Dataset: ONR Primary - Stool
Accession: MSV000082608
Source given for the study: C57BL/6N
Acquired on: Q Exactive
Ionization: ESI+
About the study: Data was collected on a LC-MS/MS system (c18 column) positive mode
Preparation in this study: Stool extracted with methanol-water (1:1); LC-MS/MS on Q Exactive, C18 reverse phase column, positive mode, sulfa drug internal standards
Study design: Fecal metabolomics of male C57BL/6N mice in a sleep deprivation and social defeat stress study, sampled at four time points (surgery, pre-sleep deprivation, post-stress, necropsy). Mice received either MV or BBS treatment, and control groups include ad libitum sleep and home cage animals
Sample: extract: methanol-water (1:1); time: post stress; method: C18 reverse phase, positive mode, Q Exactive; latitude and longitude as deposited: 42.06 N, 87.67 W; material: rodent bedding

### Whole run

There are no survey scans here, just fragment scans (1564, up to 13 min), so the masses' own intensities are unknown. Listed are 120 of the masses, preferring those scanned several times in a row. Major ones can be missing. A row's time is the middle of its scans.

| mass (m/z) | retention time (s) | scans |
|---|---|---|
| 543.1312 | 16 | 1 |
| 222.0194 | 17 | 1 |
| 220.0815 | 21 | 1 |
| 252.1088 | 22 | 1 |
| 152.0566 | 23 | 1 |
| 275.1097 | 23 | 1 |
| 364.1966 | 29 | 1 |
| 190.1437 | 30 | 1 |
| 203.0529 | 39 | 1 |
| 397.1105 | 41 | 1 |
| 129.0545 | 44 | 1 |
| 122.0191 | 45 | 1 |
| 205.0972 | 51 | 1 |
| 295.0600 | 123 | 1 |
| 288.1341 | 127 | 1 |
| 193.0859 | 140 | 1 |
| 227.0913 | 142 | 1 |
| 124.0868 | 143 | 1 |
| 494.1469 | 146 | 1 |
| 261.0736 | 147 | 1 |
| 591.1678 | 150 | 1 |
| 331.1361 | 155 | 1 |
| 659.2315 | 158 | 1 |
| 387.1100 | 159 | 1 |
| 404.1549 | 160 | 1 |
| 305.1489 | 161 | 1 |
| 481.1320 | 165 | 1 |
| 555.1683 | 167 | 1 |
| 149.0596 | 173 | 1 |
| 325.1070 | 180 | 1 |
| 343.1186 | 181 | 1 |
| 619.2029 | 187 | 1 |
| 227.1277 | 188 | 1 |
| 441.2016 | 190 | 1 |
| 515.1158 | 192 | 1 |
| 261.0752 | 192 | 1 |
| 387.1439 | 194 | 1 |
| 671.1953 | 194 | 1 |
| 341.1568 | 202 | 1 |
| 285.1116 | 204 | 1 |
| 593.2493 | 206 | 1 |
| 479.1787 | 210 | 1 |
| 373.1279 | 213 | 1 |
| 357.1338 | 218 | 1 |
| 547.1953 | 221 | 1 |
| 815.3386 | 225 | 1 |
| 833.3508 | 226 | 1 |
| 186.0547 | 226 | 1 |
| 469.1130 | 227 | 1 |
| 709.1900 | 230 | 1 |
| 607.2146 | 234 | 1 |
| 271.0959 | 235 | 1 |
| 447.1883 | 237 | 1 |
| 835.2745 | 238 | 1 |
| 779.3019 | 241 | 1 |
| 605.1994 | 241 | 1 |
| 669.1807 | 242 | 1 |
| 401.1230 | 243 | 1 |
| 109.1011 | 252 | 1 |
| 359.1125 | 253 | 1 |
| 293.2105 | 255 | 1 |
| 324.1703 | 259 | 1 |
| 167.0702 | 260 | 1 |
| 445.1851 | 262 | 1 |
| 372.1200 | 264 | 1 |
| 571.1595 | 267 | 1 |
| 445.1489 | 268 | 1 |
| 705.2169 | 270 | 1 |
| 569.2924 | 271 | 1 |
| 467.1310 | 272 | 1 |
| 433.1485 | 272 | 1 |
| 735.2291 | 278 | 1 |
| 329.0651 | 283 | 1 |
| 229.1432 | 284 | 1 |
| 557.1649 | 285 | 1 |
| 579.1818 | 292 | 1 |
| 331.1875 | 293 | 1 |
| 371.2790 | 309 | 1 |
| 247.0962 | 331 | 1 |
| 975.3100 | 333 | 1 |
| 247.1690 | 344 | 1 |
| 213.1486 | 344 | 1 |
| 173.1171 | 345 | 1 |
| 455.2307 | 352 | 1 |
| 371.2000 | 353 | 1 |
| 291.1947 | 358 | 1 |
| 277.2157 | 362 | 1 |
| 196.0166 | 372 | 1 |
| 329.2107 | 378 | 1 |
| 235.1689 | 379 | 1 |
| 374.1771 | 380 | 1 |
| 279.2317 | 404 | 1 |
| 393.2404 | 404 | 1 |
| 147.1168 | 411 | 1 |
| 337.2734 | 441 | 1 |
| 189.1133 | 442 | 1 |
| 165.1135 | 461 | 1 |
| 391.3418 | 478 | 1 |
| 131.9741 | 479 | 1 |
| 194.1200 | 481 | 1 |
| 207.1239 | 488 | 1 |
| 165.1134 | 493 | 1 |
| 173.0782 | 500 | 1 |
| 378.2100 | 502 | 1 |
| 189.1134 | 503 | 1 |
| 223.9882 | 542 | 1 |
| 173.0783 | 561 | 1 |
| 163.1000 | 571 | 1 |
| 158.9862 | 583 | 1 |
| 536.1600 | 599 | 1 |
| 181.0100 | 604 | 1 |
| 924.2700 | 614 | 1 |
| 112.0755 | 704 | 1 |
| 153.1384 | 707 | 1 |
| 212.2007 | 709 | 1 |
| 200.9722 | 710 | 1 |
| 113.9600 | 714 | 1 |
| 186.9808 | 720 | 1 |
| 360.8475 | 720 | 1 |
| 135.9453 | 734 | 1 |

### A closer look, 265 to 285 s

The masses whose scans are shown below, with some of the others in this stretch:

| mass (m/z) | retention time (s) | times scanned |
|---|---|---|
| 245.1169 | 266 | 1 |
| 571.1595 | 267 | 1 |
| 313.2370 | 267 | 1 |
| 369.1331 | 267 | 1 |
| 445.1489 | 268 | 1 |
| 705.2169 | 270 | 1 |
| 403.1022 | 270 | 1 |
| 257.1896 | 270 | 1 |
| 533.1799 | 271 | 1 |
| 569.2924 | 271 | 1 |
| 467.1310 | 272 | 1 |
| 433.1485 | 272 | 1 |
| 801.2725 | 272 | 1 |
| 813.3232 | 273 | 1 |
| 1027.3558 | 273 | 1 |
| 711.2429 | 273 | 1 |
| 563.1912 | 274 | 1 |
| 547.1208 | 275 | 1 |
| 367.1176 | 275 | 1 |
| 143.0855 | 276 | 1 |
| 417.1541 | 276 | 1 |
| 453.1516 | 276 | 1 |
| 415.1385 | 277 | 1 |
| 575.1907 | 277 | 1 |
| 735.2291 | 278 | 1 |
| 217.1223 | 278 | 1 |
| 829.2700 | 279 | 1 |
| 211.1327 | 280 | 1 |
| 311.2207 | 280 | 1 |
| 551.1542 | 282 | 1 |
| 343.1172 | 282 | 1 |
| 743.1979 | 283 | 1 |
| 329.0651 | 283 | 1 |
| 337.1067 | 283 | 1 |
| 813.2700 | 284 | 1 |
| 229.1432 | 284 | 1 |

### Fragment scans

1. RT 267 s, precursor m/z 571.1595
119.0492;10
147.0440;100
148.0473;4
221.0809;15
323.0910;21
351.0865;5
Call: Tentative composition C32H27O10+.
Annotated peaks:
- m/z 351.0865 C20H15O6+
- m/z 323.0910 C19H15O5+
- m/z 221.0809 C12H13O4+
- m/z 147.0440 C9H7O2+
- m/z 119.0492 C8H7O+

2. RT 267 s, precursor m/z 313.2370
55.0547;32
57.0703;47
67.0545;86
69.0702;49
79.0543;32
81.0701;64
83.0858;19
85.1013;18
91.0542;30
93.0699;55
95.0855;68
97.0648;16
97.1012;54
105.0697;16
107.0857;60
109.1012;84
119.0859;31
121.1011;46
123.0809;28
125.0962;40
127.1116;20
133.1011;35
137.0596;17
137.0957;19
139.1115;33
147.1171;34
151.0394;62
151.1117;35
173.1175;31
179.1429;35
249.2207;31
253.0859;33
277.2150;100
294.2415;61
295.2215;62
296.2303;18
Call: The ion is C18H33O4+.
Annotated peaks:
- m/z 249.2207 C17H29O+
- m/z 179.1429 C12H19O+
- m/z 173.1175 C9H17O3+
- m/z 151.1117 C10H15O+
- m/z 147.1171 C11H15+
- m/z 139.1115 C9H15O+
- m/z 137.0957 C9H13O+
- m/z 137.0596 C8H9O2+
- m/z 133.1011 C10H13+
- m/z 127.1116 C8H15O+
- m/z 125.0962 C8H13O+
- m/z 123.0809 C8H11O+
- m/z 121.1011 C9H13+
- m/z 119.0859 C9H11+
- m/z 109.1012 C8H13+
- m/z 107.0857 C8H11+
- m/z 105.0697 C8H9+
- m/z 97.1012 C7H13+
- m/z 97.0648 C6H9O+
- m/z 95.0855 C7H11+
- m/z 93.0699 C7H9+
- m/z 91.0542 C7H7+
- m/z 85.1013 C6H13+
- m/z 83.0858 C6H11+
- m/z 81.0701 C6H9+
- m/z 79.0543 C6H7+
- m/z 69.0702 C5H9+
- m/z 67.0545 C5H7+
- m/z 57.0703 C4H9+
- m/z 55.0547 C4H7+

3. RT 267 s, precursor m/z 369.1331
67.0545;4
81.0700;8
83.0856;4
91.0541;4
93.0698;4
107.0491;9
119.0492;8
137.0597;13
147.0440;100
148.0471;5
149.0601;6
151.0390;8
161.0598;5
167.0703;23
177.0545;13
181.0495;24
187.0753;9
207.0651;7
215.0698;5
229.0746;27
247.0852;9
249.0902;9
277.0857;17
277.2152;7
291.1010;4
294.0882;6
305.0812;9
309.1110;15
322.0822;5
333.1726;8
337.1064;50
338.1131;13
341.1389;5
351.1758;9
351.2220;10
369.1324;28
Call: Tentative composition C21H21O6+.
Annotated peaks:
- m/z 369.1324 C21H21O6+ precursor
- m/z 341.1389 C20H21O5+
- m/z 337.1064 C20H17O5+
- m/z 309.1110 C19H17O4+
- m/z 305.0812 C19H13O4+
- m/z 291.1010 C19H15O3+
- m/z 277.0857 C18H13O3+
- m/z 249.0902 C17H13O2+
- m/z 215.0698 C13H11O3+
- m/z 207.0651 C11H11O4+
- m/z 187.0753 C12H11O2+
- m/z 181.0495 C9H9O4+
- m/z 177.0545 C10H9O3+
- m/z 167.0703 C9H11O3+
- m/z 161.0598 C10H9O2+
- m/z 151.0390 C8H7O3+
- m/z 149.0601 C9H9O2+
- m/z 147.0440 C9H7O2+
- m/z 137.0597 C8H9O2+
- m/z 119.0492 C8H7O+
- m/z 107.0491 C7H7O+
- m/z 93.0698 C7H9+
- m/z 91.0541 C7H7+
- m/z 83.0856 C6H11+
- m/z 81.0700 C6H9+
- m/z 67.0545 C5H7+

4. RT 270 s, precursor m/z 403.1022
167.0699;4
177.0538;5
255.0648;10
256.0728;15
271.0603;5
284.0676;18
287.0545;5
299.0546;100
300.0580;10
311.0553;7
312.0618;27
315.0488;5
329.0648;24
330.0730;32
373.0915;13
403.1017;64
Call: C20H19O9+; most likely C20H18O9 as [M+H]+. No structure assigned.
Annotated peaks:
- m/z 403.1017 C20H19O9+ precursor
- m/z 373.0915 C19H17O8+
- m/z 330.0730 C17H14O7+•
- m/z 329.0648 C17H13O7+
- m/z 315.0488 C16H11O7+
- m/z 312.0618 C17H12O6+•
- m/z 311.0553 C17H11O6+
- m/z 299.0546 C16H11O6+
- m/z 287.0545 C15H11O6+
- m/z 284.0676 C16H12O5+•
- m/z 271.0603 C15H11O5+
- m/z 256.0728 C15H12O4+•
- m/z 255.0648 C15H11O4+
- m/z 177.0538 C10H9O3+
- m/z 167.0699 C9H11O3+

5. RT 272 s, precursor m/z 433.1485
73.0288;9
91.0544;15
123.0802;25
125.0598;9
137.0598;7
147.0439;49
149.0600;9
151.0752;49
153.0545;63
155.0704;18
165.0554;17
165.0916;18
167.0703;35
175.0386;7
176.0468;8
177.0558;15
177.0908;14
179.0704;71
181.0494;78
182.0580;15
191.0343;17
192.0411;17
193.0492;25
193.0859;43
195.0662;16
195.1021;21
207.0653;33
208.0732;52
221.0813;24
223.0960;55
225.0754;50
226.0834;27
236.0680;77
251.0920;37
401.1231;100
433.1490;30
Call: C22H25O9+; most likely C22H24O9 as [M+H]+. No structure assigned.
Annotated peaks:
- m/z 433.1490 C22H25O9+ precursor
- m/z 401.1231 C21H21O8+
- m/z 251.0920 C13H15O5+
- m/z 236.0680 C12H12O5+•
- m/z 226.0834 C11H14O5+•
- m/z 225.0754 C11H13O5+
- m/z 223.0960 C12H15O4+
- m/z 221.0813 C12H13O4+
- m/z 208.0732 C11H12O4+•
- m/z 207.0653 C11H11O4+
- m/z 195.1021 C11H15O3+
- m/z 193.0859 C11H13O3+
- m/z 193.0492 C10H9O4+
- m/z 192.0411 C10H8O4+•
- m/z 191.0343 C10H7O4+
- m/z 182.0580 C9H10O4+•
- m/z 181.0494 C9H9O4+
- m/z 179.0704 C10H11O3+
- m/z 177.0908 C11H13O2+
- m/z 175.0386 C10H7O3+
- m/z 167.0703 C9H11O3+
- m/z 165.0916 C10H13O2+
- m/z 165.0554 C9H9O3+
- m/z 155.0704 C8H11O3+
- m/z 153.0545 C8H9O3+
- m/z 151.0752 C9H11O2+
- m/z 149.0600 C9H9O2+
- m/z 147.0439 C9H7O2+
- m/z 137.0598 C8H9O2+
- m/z 125.0598 C7H9O2+
- m/z 123.0802 C8H11O+
- m/z 91.0544 C7H7+
- m/z 73.0288 C3H5O2+
Ranked candidates for C22H24O9 [M+H]+:
- COc1cc(C(=O)C(CO)Oc2c(OC)cc(C=CC=O)cc2OC)cc(OC)c1O (in silico) 0.12
- COc1cc(C(C)=O)ccc1OC(CO)C(=O)c1cc(OC)c(OC(C)=O)c(OC)c1 0.11
- none of these 0.77

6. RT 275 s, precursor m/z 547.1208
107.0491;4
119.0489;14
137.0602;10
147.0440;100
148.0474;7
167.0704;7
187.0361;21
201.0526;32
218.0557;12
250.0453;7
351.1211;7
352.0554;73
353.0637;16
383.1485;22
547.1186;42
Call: C27H24NaO11+; most likely C27H24O11 as [M+Na]+. No structure assigned.
Annotated peaks:
- m/z 547.1186 C27H24NaO11+ precursor
- m/z 353.0637 C17H14NaO7+
- m/z 352.0554 C17H13NaO7+•
- m/z 351.1211 C19H20NaO5+
- m/z 218.0557 C10H11NaO4+•
- m/z 201.0526 C10H10NaO3+
- m/z 187.0361 C9H8NaO3+
- m/z 167.0704 C9H11O3+
- m/z 147.0440 C9H7O2+
- m/z 137.0602 C8H9O2+
- m/z 119.0489 C8H7O+
- m/z 107.0491 C7H7O+

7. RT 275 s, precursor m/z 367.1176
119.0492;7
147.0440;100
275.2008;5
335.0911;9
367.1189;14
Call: Tentative composition C21H19O6+.
Annotated peaks:
- m/z 367.1189 C21H19O6+ precursor
- m/z 335.0911 C20H15O5+
- m/z 147.0440 C9H7O2+
- m/z 119.0492 C8H7O+

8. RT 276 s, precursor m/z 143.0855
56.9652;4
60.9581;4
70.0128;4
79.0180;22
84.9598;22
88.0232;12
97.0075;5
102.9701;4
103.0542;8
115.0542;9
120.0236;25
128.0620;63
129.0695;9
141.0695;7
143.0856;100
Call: The ion is C11H11+. May be an in-source fragment.
Annotated peaks:
- m/z 143.0856 C11H11+ precursor
- m/z 129.0695 C10H9+
- m/z 128.0620 C10H8+•
- m/z 115.0542 C9H7+
- m/z 103.0542 C8H7+

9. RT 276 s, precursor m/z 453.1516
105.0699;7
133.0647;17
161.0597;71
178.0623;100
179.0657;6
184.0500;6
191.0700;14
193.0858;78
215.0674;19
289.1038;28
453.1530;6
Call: C23H26NaO8+; most likely C23H26O8 as [M+Na]+. No structure assigned.
Annotated peaks:
- m/z 453.1530 C23H26NaO8+ precursor
- m/z 289.1038 C14H18NaO5+
- m/z 215.0674 C11H12NaO3+
- m/z 193.0858 C11H13O3+
- m/z 191.0700 C11H11O3+
- m/z 178.0623 C10H10O3+•
- m/z 161.0597 C10H9O2+
- m/z 133.0647 C9H9O+
- m/z 105.0699 C8H9+
Ranked candidates for C23H26O8 [M+Na]+:
- COc1cc(C=CCOC(=O)C=Cc2ccc(O)cc2)cc(OC)c1OC(CO)CO (in silico) 0.14
- none of these 0.86

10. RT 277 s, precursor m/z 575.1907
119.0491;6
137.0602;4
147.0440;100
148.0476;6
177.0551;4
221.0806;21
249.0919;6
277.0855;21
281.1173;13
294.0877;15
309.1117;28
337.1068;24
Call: The ion is C32H31O10+.
Annotated peaks:
- m/z 337.1068 C20H17O5+
- m/z 309.1117 C19H17O4+
- m/z 294.0877 C18H14O4+•
- m/z 281.1173 C18H17O3+
- m/z 277.0855 C18H13O3+
- m/z 249.0919 C17H13O2+
- m/z 221.0806 C12H13O4+
- m/z 177.0551 C10H9O3+
- m/z 147.0440 C9H7O2+
- m/z 137.0602 C8H9O2+
- m/z 119.0491 C8H7O+

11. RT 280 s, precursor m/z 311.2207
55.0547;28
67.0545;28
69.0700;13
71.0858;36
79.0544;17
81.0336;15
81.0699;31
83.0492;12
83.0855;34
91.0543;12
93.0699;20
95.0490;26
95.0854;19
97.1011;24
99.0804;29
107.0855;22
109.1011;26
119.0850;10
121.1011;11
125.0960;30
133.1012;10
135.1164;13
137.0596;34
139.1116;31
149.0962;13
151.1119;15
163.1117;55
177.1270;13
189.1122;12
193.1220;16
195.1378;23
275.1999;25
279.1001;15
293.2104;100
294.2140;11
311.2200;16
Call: Level 3: related to FA 18:3;O, with +O (+15.9949 Da). That gives C18H30O4 ([M+H]+). The scaffold is a hypothesis.
Annotated peaks:
- m/z 311.2200 C18H31O4+ precursor
- m/z 293.2104 C18H29O3+
- m/z 275.1999 C18H27O2+
- m/z 195.1378 C12H19O2+
- m/z 177.1270 C12H17O+
- m/z 163.1117 C11H15O+
- m/z 151.1119 C10H15O+
- m/z 149.0962 C10H13O+
- m/z 139.1116 C9H15O+
- m/z 135.1164 C10H15+
- m/z 133.1012 C10H13+
- m/z 125.0960 C8H13O+
- m/z 121.1011 C9H13+
- m/z 119.0850 C9H11+
- m/z 109.1011 C8H13+
- m/z 107.0855 C8H11+
- m/z 99.0804 C6H11O+
- m/z 97.1011 C7H13+
- m/z 95.0854 C7H11+
- m/z 95.0490 C6H7O+
- m/z 93.0699 C7H9+
- m/z 91.0543 C7H7+
- m/z 83.0855 C6H11+
- m/z 83.0492 C5H7O+
- m/z 81.0699 C6H9+
- m/z 81.0336 C5H5O+
- m/z 79.0544 C6H7+
- m/z 71.0858 C5H11+
- m/z 69.0700 C5H9+
- m/z 67.0545 C5H7+
- m/z 55.0547 C4H7+

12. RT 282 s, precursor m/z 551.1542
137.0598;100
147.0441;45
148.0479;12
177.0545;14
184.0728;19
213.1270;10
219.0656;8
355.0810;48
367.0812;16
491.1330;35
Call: C29H27O11+; most likely C29H26O11 as [M+H]+. No structure assigned.
Annotated peaks:
- m/z 491.1330 C27H23O9+
- m/z 367.0812 C20H15O7+
- m/z 355.0810 C19H15O7+
- m/z 219.0656 C12H11O4+
- m/z 213.1270 C15H17O+
- m/z 177.0545 C10H9O3+
- m/z 147.0441 C9H7O2+
- m/z 137.0598 C8H9O2+

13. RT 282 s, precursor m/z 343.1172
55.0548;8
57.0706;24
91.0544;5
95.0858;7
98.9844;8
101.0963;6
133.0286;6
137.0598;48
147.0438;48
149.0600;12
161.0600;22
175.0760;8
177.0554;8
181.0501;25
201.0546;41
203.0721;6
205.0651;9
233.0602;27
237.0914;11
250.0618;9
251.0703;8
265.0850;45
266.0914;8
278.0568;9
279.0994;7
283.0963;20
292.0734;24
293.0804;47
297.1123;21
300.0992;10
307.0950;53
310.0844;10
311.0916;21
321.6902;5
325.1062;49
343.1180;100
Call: C19H19O6+; most likely C19H18O6 as [M+H]+. No structure assigned.
Annotated peaks:
- m/z 343.1180 C19H19O6+ precursor
- m/z 325.1062 C19H17O5+
- m/z 311.0916 C18H15O5+
- m/z 310.0844 C18H14O5+•
- m/z 300.0992 C17H16O5+•
- m/z 297.1123 C18H17O4+
- m/z 293.0804 C18H13O4+
- m/z 292.0734 C18H12O4+•
- m/z 283.0963 C17H15O4+
- m/z 278.0568 C17H10O4+•
- m/z 265.0850 C17H13O3+
- m/z 251.0703 C16H11O3+
- m/z 250.0618 C16H10O3+•
- m/z 237.0914 C16H13O2+
- m/z 233.0602 C16H9O2+
- m/z 205.0651 C15H9O+
- m/z 201.0546 C12H9O3+
- m/z 181.0501 C9H9O4+
- m/z 177.0554 C10H9O3+
- m/z 175.0760 C11H11O2+
- m/z 161.0600 C10H9O2+
- m/z 149.0600 C9H9O2+
- m/z 147.0438 C9H7O2+
- m/z 137.0598 C8H9O2+
- m/z 133.0286 C8H5O2+
- m/z 95.0858 C7H11+
- m/z 91.0544 C7H7+
- m/z 57.0706 C4H9+
- m/z 55.0548 C4H7+
Ranked candidates for C19H18O6 [M+H]+:
- Decarboxylated 8,5'-diferulic acid, COc1cc(C=Cc2cc(C=CC(=O)O)cc(OC)c2O)ccc1O 0.11
- COc1cc(C=Cc2cc(O)c(OC)cc2C=CC(=O)O)ccc1O 0.08
- COC(=O)C1C(c2ccc(O)cc2)C(C(=O)O)C1c1ccc(O)cc1 0.04
- COc1cc(O)c(C=CC(=O)O)c(C=Cc2ccc(OC)c(O)c2)c1 0.03
- none of these 0.74

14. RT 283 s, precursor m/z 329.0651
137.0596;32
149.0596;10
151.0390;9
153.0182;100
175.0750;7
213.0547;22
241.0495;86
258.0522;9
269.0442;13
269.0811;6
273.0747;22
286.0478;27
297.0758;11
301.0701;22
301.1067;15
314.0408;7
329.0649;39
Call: The ion is C17H13O7+.
Annotated peaks:
- m/z 329.0649 C17H13O7+ precursor
- m/z 301.0701 C16H13O6+
- m/z 286.0478 C15H10O6+•
- m/z 273.0747 C15H13O5+
- m/z 269.0442 C15H9O5+
- m/z 241.0495 C14H9O4+
- m/z 213.0547 C13H9O3+
- m/z 153.0182 C7H5O4+
- m/z 151.0390 C8H7O3+
- m/z 149.0596 C9H9O2+

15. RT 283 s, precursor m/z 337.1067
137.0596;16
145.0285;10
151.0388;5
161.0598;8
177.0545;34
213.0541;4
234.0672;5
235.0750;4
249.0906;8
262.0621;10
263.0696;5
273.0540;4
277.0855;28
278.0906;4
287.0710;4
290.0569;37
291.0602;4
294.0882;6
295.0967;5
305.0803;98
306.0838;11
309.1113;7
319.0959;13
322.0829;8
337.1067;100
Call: The ion is C20H17O5+.
Annotated peaks:
- m/z 337.1067 C20H17O5+ precursor
- m/z 319.0959 C20H15O4+
- m/z 309.1113 C19H17O4+
- m/z 305.0803 C19H13O4+
- m/z 295.0967 C18H15O4+
- m/z 290.0569 C18H10O4+•
- m/z 287.0710 C19H11O3+
- m/z 277.0855 C18H13O3+
- m/z 263.0696 C17H11O3+
- m/z 249.0906 C17H13O2+
- m/z 235.0750 C16H11O2+
- m/z 213.0541 C13H9O3+
- m/z 177.0545 C10H9O3+
- m/z 161.0598 C10H9O2+
- m/z 151.0388 C8H7O3+
- m/z 145.0285 C9H5O2+
- m/z 137.0596 C8H9O2+

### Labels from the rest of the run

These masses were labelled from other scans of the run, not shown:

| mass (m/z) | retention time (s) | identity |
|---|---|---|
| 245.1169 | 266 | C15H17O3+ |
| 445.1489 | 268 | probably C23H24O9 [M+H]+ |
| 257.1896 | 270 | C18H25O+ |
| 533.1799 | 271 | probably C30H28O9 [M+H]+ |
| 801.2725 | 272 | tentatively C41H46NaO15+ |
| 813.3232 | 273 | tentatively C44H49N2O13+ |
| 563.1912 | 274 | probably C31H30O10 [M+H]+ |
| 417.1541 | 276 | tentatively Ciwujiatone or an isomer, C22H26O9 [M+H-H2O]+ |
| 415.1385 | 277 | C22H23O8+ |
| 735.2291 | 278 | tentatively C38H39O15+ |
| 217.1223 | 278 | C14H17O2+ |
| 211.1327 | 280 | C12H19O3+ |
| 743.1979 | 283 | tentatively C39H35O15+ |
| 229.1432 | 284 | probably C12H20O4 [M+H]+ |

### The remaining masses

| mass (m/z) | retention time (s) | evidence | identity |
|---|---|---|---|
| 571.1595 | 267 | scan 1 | tentatively C32H27O10+ |
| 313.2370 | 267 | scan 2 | C18H33O4+ |
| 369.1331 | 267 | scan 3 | tentatively C21H21O6+ |
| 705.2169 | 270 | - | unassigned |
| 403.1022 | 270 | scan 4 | probably C20H18O9 [M+H]+ |
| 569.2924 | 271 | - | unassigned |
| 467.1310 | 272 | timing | probably [M+Na]+ of the molecule that gives 445.1489 (C23H24O9) |
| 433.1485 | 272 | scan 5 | probably C22H24O9 [M+H]+ |
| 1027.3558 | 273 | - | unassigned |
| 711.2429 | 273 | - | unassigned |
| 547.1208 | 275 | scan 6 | probably C27H24O11 [M+Na]+ |
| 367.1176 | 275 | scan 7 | tentatively C21H19O6+ |
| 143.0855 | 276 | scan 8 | probably C11H11+ |
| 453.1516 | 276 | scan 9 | probably C23H26O8 [M+Na]+ |
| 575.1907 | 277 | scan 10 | C32H31O10+ |
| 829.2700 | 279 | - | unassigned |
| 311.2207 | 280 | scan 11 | probably C18H30O4 [M+H]+ |
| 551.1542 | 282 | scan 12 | probably C29H26O11 [M+H]+ |
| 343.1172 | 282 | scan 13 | probably C19H18O6 [M+H]+ |
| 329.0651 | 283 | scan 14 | C17H13O7+ |
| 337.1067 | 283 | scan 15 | C20H17O5+ |
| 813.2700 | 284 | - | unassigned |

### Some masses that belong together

- At 268 s, 2 masses probably come from one molecule, C23H24O9: 445.1489 [M+H]+ and 467.1310 [M+Na]+.